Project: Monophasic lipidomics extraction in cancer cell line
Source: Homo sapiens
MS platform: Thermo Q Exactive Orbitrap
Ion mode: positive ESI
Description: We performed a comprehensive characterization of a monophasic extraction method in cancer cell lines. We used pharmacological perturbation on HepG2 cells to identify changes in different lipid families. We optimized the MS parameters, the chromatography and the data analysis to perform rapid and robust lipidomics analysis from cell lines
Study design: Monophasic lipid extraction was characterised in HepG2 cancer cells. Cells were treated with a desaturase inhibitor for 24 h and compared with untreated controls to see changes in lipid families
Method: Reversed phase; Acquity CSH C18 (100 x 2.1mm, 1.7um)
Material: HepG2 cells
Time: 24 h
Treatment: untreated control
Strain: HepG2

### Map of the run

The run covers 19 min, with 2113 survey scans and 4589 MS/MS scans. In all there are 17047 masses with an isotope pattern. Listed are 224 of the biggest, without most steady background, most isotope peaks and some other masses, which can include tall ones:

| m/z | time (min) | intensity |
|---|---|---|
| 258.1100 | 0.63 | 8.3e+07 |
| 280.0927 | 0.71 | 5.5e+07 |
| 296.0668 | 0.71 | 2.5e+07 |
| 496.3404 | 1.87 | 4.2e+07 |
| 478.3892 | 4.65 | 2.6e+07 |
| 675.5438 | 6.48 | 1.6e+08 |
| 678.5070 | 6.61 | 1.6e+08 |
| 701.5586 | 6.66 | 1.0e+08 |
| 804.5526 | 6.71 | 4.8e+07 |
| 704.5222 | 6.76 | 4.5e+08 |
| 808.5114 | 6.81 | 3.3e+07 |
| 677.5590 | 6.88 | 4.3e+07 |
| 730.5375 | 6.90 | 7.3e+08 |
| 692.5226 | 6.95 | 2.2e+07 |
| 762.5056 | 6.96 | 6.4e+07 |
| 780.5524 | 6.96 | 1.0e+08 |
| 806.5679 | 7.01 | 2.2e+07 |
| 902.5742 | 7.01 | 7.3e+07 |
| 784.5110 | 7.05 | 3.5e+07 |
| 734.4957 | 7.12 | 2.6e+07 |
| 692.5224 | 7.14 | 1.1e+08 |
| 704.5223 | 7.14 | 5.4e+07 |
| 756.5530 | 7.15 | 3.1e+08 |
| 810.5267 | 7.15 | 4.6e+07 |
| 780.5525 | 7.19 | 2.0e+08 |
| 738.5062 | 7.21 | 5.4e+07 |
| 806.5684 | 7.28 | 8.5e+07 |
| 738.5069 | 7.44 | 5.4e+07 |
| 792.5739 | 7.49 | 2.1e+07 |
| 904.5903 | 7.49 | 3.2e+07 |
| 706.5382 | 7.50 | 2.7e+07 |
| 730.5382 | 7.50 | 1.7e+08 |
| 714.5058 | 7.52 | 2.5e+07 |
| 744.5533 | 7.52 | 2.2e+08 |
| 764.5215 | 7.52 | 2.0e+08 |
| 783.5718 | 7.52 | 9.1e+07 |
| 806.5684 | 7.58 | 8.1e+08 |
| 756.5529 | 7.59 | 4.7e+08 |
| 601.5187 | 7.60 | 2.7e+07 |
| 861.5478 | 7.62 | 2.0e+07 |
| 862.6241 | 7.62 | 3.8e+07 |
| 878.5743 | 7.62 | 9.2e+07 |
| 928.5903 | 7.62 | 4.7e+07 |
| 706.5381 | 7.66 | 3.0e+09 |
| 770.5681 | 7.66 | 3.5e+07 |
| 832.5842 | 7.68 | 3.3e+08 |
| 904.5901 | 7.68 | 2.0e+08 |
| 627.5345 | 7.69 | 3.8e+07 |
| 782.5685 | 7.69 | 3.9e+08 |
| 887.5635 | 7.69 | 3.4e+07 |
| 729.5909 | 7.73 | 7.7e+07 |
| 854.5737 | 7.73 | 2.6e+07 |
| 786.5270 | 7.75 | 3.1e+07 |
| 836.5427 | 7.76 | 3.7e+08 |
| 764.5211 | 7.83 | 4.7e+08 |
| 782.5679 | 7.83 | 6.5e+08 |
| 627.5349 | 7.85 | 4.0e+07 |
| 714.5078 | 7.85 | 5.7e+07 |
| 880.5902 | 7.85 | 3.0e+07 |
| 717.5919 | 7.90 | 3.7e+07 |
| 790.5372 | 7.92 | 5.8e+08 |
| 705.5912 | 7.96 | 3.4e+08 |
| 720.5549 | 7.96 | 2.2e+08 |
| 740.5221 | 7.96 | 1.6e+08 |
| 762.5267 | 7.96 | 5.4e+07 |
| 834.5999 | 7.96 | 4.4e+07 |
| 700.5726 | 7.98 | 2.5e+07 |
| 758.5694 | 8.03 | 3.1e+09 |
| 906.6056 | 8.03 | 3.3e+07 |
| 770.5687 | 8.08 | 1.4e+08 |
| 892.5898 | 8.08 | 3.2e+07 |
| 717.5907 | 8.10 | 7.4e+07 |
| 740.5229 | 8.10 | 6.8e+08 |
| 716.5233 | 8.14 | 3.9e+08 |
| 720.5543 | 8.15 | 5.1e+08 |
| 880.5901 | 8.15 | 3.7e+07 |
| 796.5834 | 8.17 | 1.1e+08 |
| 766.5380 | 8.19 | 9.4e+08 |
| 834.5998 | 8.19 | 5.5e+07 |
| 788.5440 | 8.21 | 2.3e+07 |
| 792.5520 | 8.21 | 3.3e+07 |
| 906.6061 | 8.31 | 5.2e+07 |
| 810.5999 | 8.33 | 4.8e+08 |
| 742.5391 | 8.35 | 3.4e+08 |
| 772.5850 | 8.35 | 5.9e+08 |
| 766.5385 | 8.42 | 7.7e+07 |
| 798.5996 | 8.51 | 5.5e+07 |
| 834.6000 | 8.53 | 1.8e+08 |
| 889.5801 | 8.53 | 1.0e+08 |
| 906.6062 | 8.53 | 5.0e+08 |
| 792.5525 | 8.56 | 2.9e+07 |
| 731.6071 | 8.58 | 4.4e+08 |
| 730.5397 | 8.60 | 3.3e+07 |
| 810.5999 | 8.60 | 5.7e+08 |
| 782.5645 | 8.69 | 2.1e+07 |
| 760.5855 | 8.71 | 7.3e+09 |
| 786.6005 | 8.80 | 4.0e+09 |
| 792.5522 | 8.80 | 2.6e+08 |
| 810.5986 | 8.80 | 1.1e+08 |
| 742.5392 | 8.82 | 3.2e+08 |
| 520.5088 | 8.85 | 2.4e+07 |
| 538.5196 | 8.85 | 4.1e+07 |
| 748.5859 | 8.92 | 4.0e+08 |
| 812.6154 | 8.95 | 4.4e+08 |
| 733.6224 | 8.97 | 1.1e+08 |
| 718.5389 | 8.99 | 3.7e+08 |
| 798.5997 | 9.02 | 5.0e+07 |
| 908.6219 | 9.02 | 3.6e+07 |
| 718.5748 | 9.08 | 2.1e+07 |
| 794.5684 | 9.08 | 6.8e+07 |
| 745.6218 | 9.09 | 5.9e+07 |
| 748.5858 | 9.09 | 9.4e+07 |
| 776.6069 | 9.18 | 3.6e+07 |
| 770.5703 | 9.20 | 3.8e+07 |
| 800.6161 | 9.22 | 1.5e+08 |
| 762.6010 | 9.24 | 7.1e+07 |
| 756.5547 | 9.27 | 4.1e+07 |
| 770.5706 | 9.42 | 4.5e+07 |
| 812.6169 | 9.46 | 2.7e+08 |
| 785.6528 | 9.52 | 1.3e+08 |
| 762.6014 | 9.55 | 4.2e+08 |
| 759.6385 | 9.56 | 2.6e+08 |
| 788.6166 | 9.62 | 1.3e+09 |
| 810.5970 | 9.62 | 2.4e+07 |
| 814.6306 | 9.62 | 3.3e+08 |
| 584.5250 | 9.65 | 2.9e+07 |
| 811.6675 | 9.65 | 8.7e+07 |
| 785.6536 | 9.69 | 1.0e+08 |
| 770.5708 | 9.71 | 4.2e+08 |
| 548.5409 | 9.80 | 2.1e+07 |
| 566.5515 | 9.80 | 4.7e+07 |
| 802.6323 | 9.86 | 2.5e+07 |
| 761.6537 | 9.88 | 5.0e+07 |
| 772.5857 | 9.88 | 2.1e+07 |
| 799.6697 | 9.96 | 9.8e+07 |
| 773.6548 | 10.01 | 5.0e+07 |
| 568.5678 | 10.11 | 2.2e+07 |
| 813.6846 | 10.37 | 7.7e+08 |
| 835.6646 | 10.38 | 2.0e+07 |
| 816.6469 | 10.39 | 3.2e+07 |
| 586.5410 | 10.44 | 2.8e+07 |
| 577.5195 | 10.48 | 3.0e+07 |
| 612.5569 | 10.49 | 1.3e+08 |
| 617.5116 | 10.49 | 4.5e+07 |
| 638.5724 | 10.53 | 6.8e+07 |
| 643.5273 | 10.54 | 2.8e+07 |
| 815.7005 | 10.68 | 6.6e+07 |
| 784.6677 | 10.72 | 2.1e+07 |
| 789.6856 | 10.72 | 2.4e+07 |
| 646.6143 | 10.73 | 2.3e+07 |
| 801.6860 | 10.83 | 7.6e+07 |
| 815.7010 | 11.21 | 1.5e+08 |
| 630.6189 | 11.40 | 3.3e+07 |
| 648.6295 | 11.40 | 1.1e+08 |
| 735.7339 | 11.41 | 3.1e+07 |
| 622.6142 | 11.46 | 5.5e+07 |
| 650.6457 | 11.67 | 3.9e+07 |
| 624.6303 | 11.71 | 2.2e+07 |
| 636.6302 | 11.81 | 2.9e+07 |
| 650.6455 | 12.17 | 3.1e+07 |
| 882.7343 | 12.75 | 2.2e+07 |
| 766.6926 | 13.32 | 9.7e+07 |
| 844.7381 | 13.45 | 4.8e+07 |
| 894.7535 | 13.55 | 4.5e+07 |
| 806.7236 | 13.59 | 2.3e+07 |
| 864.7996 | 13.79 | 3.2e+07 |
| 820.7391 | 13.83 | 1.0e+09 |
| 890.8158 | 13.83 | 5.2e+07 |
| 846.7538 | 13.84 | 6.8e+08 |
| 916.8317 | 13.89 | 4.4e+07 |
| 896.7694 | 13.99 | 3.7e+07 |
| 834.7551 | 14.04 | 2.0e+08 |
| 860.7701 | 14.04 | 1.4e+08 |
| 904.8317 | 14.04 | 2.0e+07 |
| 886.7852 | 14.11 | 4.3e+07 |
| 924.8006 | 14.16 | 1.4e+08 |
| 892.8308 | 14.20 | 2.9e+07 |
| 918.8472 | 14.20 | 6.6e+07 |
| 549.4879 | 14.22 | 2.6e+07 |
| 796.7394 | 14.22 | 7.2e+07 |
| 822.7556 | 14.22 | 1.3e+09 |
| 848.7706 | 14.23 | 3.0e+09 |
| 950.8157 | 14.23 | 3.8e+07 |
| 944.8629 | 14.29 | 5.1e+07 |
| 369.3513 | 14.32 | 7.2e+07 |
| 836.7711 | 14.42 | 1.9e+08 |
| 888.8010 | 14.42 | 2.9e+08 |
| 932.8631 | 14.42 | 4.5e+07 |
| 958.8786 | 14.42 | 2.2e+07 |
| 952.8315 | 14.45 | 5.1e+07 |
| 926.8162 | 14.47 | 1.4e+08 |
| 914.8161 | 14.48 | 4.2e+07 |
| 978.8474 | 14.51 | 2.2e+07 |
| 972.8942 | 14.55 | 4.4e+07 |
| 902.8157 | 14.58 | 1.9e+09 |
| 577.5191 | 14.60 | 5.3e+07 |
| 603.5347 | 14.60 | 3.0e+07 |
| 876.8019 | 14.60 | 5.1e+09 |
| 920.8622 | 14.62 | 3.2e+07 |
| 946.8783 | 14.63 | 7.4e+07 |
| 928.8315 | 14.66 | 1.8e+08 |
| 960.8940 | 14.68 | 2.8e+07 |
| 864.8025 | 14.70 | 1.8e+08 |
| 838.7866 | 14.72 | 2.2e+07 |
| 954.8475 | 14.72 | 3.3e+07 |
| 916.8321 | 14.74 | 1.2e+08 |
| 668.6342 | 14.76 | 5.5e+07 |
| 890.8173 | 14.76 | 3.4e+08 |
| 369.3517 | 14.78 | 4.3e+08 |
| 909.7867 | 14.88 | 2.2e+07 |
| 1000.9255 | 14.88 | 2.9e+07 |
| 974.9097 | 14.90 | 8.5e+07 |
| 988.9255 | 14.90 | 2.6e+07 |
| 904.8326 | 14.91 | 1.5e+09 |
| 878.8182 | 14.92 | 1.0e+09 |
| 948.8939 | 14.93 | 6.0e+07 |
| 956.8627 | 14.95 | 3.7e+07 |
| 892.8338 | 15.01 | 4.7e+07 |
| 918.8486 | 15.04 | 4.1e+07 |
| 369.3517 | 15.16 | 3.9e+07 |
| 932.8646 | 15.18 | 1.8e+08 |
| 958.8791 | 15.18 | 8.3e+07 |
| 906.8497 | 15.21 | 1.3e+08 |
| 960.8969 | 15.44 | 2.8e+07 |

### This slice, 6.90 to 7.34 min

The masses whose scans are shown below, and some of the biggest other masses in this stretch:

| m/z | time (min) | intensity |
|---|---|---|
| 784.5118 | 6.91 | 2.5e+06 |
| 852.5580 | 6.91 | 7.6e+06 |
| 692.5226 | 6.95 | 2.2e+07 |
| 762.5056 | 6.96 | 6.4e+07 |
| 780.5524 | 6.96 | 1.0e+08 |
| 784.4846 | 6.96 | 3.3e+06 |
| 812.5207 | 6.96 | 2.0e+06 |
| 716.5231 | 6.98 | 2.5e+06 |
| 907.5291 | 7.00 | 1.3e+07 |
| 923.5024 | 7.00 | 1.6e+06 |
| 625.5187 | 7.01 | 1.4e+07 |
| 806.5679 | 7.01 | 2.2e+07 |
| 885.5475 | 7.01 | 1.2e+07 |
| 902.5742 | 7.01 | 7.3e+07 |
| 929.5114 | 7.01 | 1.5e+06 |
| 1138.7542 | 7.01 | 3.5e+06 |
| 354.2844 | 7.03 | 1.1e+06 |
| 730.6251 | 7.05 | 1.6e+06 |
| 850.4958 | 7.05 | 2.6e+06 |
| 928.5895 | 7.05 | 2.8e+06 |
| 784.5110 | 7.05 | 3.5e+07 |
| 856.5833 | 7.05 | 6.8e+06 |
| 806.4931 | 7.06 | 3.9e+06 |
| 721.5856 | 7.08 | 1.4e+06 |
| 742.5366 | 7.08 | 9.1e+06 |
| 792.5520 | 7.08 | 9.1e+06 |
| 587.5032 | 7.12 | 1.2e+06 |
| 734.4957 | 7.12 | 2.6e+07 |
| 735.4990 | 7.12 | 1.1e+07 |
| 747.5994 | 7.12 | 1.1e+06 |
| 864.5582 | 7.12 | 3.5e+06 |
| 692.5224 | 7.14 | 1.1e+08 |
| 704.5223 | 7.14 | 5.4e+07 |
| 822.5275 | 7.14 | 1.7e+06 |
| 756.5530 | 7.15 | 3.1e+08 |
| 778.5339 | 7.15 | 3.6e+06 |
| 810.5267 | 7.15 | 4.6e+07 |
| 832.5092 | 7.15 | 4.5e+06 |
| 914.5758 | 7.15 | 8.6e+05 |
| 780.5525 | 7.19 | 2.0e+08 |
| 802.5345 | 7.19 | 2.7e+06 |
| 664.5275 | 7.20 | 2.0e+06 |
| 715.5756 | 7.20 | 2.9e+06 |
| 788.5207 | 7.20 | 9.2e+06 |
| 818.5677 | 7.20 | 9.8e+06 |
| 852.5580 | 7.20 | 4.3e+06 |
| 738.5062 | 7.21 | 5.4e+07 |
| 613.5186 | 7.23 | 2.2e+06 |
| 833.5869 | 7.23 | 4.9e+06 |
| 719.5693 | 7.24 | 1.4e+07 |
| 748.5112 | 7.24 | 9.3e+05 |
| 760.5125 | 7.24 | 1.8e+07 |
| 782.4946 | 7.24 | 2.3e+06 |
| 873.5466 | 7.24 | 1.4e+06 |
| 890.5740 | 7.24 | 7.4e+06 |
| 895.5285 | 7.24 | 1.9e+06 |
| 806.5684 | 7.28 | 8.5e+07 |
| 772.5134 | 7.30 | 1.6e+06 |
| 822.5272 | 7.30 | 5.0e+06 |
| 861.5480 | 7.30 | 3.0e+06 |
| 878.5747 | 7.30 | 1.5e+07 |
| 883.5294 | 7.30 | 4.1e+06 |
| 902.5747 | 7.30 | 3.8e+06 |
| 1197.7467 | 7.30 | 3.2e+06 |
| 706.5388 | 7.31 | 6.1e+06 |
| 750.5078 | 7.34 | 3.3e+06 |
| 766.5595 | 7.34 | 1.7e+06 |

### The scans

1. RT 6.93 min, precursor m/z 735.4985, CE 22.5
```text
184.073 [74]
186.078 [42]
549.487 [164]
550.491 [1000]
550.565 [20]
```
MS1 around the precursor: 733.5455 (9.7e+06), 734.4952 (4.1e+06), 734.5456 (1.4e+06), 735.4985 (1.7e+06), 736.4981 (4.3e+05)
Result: Ion formula probably C38H73NO10P+. The selected precursor is its M+1 isotope peak.

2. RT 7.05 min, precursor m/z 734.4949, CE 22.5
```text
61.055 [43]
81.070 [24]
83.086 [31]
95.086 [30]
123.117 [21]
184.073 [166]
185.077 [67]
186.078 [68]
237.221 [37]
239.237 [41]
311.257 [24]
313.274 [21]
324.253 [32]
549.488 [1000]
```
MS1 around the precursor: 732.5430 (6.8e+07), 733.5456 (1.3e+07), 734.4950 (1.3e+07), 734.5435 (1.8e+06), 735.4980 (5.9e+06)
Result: Level 3: PS 32:1 | C38H72NO10P | [M+H]+. Only the total of carbons and double bonds is known.
Peak formulas, by exact mass:
549.488 C35H65O4+
239.237 C16H31O+

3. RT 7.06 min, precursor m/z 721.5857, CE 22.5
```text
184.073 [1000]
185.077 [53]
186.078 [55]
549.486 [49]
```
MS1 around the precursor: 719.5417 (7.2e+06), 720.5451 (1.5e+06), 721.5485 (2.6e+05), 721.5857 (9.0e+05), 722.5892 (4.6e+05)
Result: C39H82N2O7P+; most likely C39H81N2O7P as [M+H]+. No structure assigned.
Peak formulas, by exact mass:
184.073 C5H15NO4P+

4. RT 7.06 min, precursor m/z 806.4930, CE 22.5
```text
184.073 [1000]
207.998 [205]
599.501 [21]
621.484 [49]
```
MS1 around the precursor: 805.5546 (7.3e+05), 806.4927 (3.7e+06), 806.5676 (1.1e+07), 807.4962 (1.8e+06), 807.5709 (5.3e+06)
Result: Ion formula probably C42H74NNaO10P+. This ion alone may not settle the call. The spectrum may be mixed.
Peak formulas, by exact mass:
207.998 C3H8NNaO6P+

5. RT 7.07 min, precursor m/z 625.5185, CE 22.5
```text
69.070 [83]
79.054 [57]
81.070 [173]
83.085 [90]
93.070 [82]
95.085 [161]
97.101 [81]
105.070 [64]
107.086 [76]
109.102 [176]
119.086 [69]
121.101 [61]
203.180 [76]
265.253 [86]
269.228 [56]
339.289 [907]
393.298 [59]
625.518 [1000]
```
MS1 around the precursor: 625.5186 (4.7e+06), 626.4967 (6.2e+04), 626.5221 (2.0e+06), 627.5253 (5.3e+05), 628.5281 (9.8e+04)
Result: Formula candidates: C41H69O4+, score 0.79. Top candidate: [M+H]+ of C41H68O4. Under C41H69O4+: fragments: 393.298 C24H41O4+, 339.289 C21H39O3+, 269.228 C20H29+, 265.253 C18H33O+, 203.180 C15H23+, 121.101 C9H13+, 119.086 C9H11+, 109.102 C8H13+, 107.086 C8H11+, 105.070 C8H9+, 97.101 C7H13+, 95.085 C7H11+, 93.070 C7H9+, 83.085 C6H11+, 81.070 C6H9+, 79.054 C6H7+, 69.070 C5H9+.

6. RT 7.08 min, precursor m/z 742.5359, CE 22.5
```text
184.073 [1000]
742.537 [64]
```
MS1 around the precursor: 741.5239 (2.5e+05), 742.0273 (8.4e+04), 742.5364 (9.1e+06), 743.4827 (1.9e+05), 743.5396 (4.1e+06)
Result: C41H77NO8P+; most likely C41H76NO8P as [M+H]+. No structure assigned. Likely class: Glycerophospholipids.
Peak formulas, by exact mass:
742.537 precursor
184.073 C5H15NO4P+

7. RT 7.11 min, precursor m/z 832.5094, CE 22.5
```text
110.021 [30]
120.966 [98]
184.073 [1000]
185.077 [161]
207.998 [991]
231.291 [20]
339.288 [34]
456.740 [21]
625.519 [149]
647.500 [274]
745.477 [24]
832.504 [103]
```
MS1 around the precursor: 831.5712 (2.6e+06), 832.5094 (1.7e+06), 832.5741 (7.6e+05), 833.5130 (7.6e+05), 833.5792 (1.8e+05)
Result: Ion formula probably C44H76NNaO10P+. Likely class: Glycerophospholipids.
Peak formulas, by exact mass:
832.504 precursor
207.998 C3H8NNaO6P+

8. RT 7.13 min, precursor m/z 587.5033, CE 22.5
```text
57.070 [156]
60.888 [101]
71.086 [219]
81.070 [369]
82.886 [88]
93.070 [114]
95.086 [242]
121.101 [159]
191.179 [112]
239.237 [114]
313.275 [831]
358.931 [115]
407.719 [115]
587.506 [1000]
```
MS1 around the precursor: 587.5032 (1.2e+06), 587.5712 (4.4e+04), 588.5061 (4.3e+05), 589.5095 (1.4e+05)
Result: Ion formula probably C38H67O4+. This spectrum alone may not be enough to confirm it.
Peak formulas, by exact mass:
587.506 precursor
313.275 C19H37O3+
239.237 C16H31O+
191.179 C14H23+
121.101 C9H13+
95.086 C7H11+
93.070 C7H9+
81.070 C6H9+
71.086 C5H11+
57.070 C4H9+

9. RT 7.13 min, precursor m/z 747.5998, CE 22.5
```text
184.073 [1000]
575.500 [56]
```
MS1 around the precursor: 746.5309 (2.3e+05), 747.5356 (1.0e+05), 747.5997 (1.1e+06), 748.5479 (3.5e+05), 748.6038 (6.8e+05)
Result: C41H84N2O7P+; most likely C41H83N2O7P as [M+H]+. No structure assigned.
Peak formulas, by exact mass:
184.073 C5H15NO4P+

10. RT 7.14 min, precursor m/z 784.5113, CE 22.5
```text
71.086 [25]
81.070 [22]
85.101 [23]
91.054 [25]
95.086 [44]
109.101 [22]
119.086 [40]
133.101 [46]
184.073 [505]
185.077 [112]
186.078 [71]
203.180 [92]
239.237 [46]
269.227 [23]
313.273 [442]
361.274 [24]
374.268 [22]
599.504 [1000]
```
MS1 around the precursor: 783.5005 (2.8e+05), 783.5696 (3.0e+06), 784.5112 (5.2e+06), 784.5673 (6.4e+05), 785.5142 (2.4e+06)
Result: [M+H]+ of PS 36:4, C42H74NO10P (rule-based lipid annotation).
Peak formulas, by exact mass:
599.504 C39H67O4+
313.273 C19H37O3+
239.237 C16H31O+
203.180 C15H23+
133.101 C10H13+
119.086 C9H11+
95.086 C7H11+

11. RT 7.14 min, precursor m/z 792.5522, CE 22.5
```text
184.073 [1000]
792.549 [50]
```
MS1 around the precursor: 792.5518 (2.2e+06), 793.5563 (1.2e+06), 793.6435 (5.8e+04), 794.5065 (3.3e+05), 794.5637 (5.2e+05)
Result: C45H79NO8P+; most likely C45H78NO8P as [M+H]+. No structure assigned. Likely class: Glycerophospholipids. This scan alone may not settle the call.
Peak formulas, by exact mass:
792.549 precursor
184.073 C5H15NO4P+

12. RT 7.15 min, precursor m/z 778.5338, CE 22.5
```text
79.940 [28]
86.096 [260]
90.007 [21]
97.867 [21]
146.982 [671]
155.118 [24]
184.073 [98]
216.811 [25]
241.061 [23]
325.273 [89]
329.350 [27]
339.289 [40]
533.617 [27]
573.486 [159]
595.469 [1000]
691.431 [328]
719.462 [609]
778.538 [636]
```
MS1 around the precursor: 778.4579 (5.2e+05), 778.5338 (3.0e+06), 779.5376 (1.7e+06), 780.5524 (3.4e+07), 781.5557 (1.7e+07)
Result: Probably PC 34:3, C42H78NO8P, as [M+Na]+. This ion alone may not settle the call.
Peak formulas, by exact mass:
778.538 precursor
719.462 C39H69NaO8P+ (loss of C3H9N)
691.431 C37H65NaO8P+ (loss of C5H13N)
325.273 C20H37O3+
146.982 C2H5NaO4P+
86.096 C5H12N+

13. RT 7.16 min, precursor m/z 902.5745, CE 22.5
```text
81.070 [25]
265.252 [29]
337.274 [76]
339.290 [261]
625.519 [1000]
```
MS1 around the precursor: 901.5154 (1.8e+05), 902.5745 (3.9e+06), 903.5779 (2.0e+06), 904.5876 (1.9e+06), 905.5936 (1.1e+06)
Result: Lipid: PI 38:5 (C47H81O13P, [M+NH4]+). Sum composition; the individual chains are not resolved.
Peak formulas, by exact mass:
339.290 C21H39O3+
337.274 C21H37O3+

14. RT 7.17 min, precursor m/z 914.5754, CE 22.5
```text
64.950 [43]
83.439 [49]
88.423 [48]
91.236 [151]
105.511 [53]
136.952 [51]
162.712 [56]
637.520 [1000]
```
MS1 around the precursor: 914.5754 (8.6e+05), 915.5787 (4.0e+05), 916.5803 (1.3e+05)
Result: Probably PI 39:6, C48H81O13P, as [M+NH4]+.

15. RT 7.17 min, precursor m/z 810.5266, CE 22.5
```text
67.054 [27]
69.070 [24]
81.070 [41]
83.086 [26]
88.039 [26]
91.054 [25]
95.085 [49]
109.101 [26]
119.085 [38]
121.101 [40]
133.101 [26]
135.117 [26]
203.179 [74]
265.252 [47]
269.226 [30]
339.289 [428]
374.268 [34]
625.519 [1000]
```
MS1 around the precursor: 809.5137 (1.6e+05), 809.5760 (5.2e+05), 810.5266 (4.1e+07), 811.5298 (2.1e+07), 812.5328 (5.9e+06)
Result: phosphatidylserine; PS 38:5; C44H76NO10P; [M+H]+.
Peak formulas, by exact mass:
339.289 C21H39O3+
265.252 C18H33O+
203.179 C15H23+
121.101 C9H13+
95.085 C7H11+
81.070 C6H9+

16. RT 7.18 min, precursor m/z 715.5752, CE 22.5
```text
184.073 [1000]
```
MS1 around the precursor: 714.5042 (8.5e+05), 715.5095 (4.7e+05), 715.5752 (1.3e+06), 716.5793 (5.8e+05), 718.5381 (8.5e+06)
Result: Probably SM 35:2;O2, C40H79N2O6P, as [M+H]+.
Peak formulas, by exact mass:
184.073 C5H15NO4P+

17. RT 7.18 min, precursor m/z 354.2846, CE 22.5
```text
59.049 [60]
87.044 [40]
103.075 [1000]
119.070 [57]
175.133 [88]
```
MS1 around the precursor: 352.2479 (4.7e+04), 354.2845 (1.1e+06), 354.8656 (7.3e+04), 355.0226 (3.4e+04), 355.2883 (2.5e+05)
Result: C17H40NO6+; most likely C17H36O6 as [M+NH4]+. No structure assigned. Likely class: Organooxygen compounds.
Peak formulas, by exact mass:
175.133 C9H19O3+
119.070 C5H11O3+
103.075 C5H11O2+
59.049 C3H7O+
Possible structures for C17H36O6 [M+NH4]+ (probability):
CCCCOCCOCCOCOCCOCCOCCCC 0.28
none of these 0.72

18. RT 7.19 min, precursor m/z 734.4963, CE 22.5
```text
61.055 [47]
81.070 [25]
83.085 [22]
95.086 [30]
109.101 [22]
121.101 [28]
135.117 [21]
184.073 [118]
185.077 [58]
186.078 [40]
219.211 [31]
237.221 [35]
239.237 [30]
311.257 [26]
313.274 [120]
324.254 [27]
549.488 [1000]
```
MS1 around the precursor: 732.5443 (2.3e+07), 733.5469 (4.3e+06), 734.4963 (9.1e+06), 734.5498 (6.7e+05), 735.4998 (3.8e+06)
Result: phosphatidylserine; PS 32:1; C38H72NO10P; [M+H]+. Only the total of carbons and double bonds is known.
Peak formulas, by exact mass:
549.488 C35H65O4+
313.274 C19H37O3+

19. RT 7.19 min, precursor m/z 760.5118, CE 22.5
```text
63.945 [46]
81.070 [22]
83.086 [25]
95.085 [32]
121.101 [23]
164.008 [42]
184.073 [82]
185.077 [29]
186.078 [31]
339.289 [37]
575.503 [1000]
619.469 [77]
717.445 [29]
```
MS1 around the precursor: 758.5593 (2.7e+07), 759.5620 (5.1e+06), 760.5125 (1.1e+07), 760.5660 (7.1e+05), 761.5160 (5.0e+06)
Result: Ion formula probably C38H76NNaO10P+. This ion alone may not settle the call.
Peak formulas, by exact mass:
164.008 C2H8NNaO4P+

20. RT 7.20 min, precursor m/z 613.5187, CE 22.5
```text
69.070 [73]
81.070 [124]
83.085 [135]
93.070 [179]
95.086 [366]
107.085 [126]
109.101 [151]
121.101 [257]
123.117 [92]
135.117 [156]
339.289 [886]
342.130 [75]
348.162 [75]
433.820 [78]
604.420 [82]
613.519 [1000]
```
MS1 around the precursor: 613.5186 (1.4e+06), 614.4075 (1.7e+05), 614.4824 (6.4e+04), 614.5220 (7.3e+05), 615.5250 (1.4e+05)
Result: Ion formula probably C40H69O4+.
Peak formulas, by exact mass:
613.519 precursor
339.289 C21H39O3+
135.117 C10H15+
123.117 C9H15+
121.101 C9H13+
109.101 C8H13+
107.085 C8H11+
95.086 C7H11+
93.070 C7H9+
83.085 C6H11+
81.070 C6H9+
69.070 C5H9+

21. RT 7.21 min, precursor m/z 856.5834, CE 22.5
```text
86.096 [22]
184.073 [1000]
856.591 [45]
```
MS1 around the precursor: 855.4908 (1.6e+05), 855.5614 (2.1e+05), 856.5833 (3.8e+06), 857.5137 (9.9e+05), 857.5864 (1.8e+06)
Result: Lipid PC 42:9 (C50H82NO8P, [M+H]+); chains and positions are not fixed.
Peak formulas, by exact mass:
856.591 precursor
184.073 C5H15NO4P+

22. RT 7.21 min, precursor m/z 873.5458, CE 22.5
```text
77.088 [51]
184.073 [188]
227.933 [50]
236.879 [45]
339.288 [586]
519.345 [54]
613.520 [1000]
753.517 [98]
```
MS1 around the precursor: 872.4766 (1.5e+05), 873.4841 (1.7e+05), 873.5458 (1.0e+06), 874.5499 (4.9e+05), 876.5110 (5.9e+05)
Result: Probably PI 37:4, C46H81O13P, as [M+H]+. This ion alone may not settle the call.
Peak formulas, by exact mass:
613.520 C40H69O4+
519.345 C27H52O7P+
339.288 C21H39O3+

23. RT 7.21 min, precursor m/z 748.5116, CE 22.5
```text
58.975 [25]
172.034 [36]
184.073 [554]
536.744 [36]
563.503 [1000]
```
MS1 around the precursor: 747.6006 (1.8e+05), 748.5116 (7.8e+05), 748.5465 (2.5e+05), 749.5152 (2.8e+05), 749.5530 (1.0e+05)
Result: [M+H]+ of PS 33:1, C39H74NO10P (rule-based lipid annotation). Sum composition; the individual chains are not resolved.
Peak formulas, by exact mass:
563.503 C36H67O4+

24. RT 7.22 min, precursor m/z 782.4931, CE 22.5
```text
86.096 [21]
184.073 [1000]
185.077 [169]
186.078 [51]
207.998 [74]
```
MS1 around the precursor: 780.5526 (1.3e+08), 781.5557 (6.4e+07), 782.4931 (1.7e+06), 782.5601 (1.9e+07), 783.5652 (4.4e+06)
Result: Ion formula probably C40H74NNaO10P+. Likely class: Glycerophospholipids. This ion alone may not settle the call. The spectrum may be mixed.
Peak formulas, by exact mass:
207.998 C3H8NNaO6P+

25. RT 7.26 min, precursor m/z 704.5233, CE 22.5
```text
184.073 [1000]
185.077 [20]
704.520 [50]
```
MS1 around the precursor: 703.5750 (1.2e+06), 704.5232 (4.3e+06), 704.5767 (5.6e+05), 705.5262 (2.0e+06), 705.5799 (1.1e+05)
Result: Lipid PC 30:1 (C38H74NO8P, [M+H]+); chains and positions are not fixed.
Peak formulas, by exact mass:
704.520 precursor
184.073 C5H15NO4P+

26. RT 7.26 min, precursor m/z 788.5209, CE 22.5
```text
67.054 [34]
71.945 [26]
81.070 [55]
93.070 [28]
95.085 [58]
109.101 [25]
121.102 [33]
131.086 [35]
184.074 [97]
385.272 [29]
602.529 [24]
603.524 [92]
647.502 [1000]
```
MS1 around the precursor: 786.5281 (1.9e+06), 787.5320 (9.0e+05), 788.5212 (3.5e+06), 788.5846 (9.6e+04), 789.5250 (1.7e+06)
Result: Composition C45H75NO8P+; not identified further. Likely class: Glycerophospholipids. This scan alone may not settle the call.
Peak formulas, by exact mass:
647.502 C43H67O4+
184.074 C5H15NO4P+
95.085 C7H11+
81.070 C6H9+

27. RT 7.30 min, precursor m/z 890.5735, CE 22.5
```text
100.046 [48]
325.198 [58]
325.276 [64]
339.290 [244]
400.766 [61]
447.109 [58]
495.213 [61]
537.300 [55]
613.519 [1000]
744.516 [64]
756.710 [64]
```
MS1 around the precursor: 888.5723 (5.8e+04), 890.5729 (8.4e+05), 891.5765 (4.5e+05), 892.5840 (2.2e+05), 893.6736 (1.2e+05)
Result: Appears at about the same time as scan 22, and together they fit one molecule, C46H81O13P, as [M+H]+ there and [M+NH4]+ here. phosphatidylinositol; PI 37:4; C46H81O13P; [M+NH4]+.
Peak formulas, by exact mass:
744.516 C40H75NO9P+
613.519 C40H69O4+
537.300 C22H50O12P+
339.290 C21H39O3+

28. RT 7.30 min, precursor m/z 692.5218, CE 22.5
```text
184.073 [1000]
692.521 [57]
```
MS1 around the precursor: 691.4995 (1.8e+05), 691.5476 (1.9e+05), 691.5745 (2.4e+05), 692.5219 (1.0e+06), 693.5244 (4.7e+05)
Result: phosphatidylcholine; PC 29:0; C37H74NO8P; [M+H]+. Sum composition; the individual chains are not resolved.
Peak formulas, by exact mass:
692.521 precursor
184.073 C5H15NO4P+

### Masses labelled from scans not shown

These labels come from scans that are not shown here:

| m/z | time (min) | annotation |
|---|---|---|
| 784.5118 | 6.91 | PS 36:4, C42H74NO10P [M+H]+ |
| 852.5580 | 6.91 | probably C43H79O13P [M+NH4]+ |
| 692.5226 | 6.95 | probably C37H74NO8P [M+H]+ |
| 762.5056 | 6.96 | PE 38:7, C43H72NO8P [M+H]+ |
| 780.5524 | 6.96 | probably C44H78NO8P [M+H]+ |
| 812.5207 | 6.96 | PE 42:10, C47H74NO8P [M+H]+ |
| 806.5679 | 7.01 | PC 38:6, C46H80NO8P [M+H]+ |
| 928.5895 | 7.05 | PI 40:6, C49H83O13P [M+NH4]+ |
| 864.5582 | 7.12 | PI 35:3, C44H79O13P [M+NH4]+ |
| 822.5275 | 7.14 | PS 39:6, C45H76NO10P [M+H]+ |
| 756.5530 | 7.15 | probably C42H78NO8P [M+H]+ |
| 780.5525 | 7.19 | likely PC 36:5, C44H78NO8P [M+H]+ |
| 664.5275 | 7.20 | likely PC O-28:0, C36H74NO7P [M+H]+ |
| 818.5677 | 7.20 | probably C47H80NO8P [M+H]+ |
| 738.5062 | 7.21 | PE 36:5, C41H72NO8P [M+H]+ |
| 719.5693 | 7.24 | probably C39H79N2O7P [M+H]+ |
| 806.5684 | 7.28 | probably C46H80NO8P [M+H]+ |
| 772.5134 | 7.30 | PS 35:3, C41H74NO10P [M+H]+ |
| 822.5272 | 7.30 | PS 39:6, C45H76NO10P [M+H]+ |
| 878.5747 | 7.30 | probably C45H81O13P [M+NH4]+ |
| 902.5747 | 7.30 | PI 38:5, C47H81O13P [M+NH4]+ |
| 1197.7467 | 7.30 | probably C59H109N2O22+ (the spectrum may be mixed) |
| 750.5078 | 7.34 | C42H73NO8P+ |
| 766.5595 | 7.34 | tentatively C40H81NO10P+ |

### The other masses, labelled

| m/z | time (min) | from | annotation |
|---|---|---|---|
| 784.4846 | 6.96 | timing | probably [M+Na]+ of the molecule that gives 762.5056 (PE 38:7) |
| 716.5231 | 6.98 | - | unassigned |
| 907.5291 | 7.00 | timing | probably [M+Na]+ of the molecule that gives 902.5742 (PI 38:5) |
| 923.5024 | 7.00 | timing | probably [M+K]+ of the molecule that gives 902.5742 (PI 38:5) |
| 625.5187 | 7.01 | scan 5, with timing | probably an in-source fragment of the molecule that gives 902.5742 (PI 38:5) |
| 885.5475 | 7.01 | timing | probably [M+H]+ of the molecule that gives 902.5742 (PI 38:5) |
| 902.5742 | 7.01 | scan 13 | PI 38:5, C47H81O13P [M+NH4]+ |
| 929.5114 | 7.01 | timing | probably [M+2Na-H]+ of the molecule that gives 902.5742 (PI 38:5) |
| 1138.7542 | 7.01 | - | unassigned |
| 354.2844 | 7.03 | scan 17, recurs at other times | probably C17H36O6 [M+NH4]+ (perhaps background, or a peak's tail) |
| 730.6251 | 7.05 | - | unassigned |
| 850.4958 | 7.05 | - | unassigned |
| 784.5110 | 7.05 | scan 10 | PS 36:4, C42H74NO10P [M+H]+ |
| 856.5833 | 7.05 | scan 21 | PC 42:9, C50H82NO8P [M+H]+ |
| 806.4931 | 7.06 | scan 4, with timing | probably [M+Na]+ of the molecule that gives 784.5110 (PS 36:4) |
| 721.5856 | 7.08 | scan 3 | probably C39H81N2O7P [M+H]+ |
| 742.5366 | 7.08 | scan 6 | probably C41H76NO8P [M+H]+ |
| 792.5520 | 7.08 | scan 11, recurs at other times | probably C45H78NO8P [M+H]+ (perhaps background, or a peak's tail) |
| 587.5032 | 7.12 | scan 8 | tentatively C38H67O4+ |
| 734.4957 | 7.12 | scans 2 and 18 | PS 32:1, C38H72NO10P [M+H]+ |
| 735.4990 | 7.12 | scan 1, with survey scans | probably an isotope peak of 734.4957 |
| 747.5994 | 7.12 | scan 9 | probably C41H83N2O7P [M+H]+ |
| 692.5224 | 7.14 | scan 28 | PC 29:0, C37H74NO8P [M+H]+ |
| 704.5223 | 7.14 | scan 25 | PC 30:1, C38H74NO8P [M+H]+ |
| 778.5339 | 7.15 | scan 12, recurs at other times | likely PC 34:3, C42H78NO8P [M+Na]+ (perhaps background, or a peak's tail) |
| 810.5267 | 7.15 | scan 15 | PS 38:5, C44H76NO10P [M+H]+ |
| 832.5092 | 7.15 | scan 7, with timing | probably [M+Na]+ of the molecule that gives 810.5267 (PS 38:5) |
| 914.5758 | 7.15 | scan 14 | likely PI 39:6, C48H81O13P [M+NH4]+ |
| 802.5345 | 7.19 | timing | probably [M+Na]+ of the molecule that gives 780.5525 (likely PC 36:5) |
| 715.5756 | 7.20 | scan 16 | likely SM 35:2;O2, C40H79N2O6P [M+H]+ |
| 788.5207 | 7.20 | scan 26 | probably C45H75NO8P+ |
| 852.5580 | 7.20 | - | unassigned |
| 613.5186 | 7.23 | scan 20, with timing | C40H69O4+, probably an in-source fragment of the molecule that gives 890.5740 (PI 37:4) |
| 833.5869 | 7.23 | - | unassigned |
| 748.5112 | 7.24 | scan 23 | PS 33:1, C39H74NO10P [M+H]+ |
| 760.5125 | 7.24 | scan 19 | tentatively C38H76NNaO10P+ |
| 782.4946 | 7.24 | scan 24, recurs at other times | tentatively C40H74NNaO10P+ (the spectrum may be mixed) (perhaps background, or a peak's tail) |
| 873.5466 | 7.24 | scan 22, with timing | probably [M+H]+ of the molecule that gives 890.5740 (PI 37:4) |
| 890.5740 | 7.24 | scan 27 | PI 37:4, C46H81O13P [M+NH4]+ |
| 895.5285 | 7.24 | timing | probably [M+Na]+ of the molecule that gives 890.5740 (PI 37:4) |
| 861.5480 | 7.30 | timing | probably [M+H]+ of the molecule that gives 878.5747 (C45H81O13P) |
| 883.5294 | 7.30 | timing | probably [M+Na]+ of the molecule that gives 878.5747 (C45H81O13P) |
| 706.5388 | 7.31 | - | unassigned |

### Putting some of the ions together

- At 6.96 min, 2 masses probably come from one molecule, PE 38:7 (C43H72NO8P): 762.5056 [M+H]+ and 784.4846 [M+Na]+.
- At 7.01 min, 6 masses probably come from one molecule, PI 38:5 (C47H81O13P): 902.5742 [M+NH4]+, 885.5475 [M+H]+, 907.5291 [M+Na]+, 923.5024 [M+K]+, 929.5114 [M+2Na-H]+ and 625.5187 fragment.
- At 7.05 min, 2 masses probably come from one molecule, PS 36:4 (C42H74NO10P): 784.5110 [M+H]+ and 806.4931 [M+Na]+.
- At 7.15 min, 2 masses probably come from one molecule, PS 38:5 (C44H76NO10P): 810.5267 [M+H]+ and 832.5092 [M+Na]+.
- At 7.19 min, 2 masses probably come from one molecule, likely PC 36:5 (C44H78NO8P): 780.5525 [M+H]+ and 802.5345 [M+Na]+.
- At 7.24 min, 4 masses probably come from one molecule, PI 37:4 (C46H81O13P): 890.5740 [M+NH4]+, 873.5466 [M+H]+, 895.5285 [M+Na]+ and 613.5186 fragment.
- At 7.30 min, 3 masses probably come from one molecule, C45H81O13P: 878.5747 [M+NH4]+, 861.5480 [M+H]+ and 883.5294 [M+Na]+.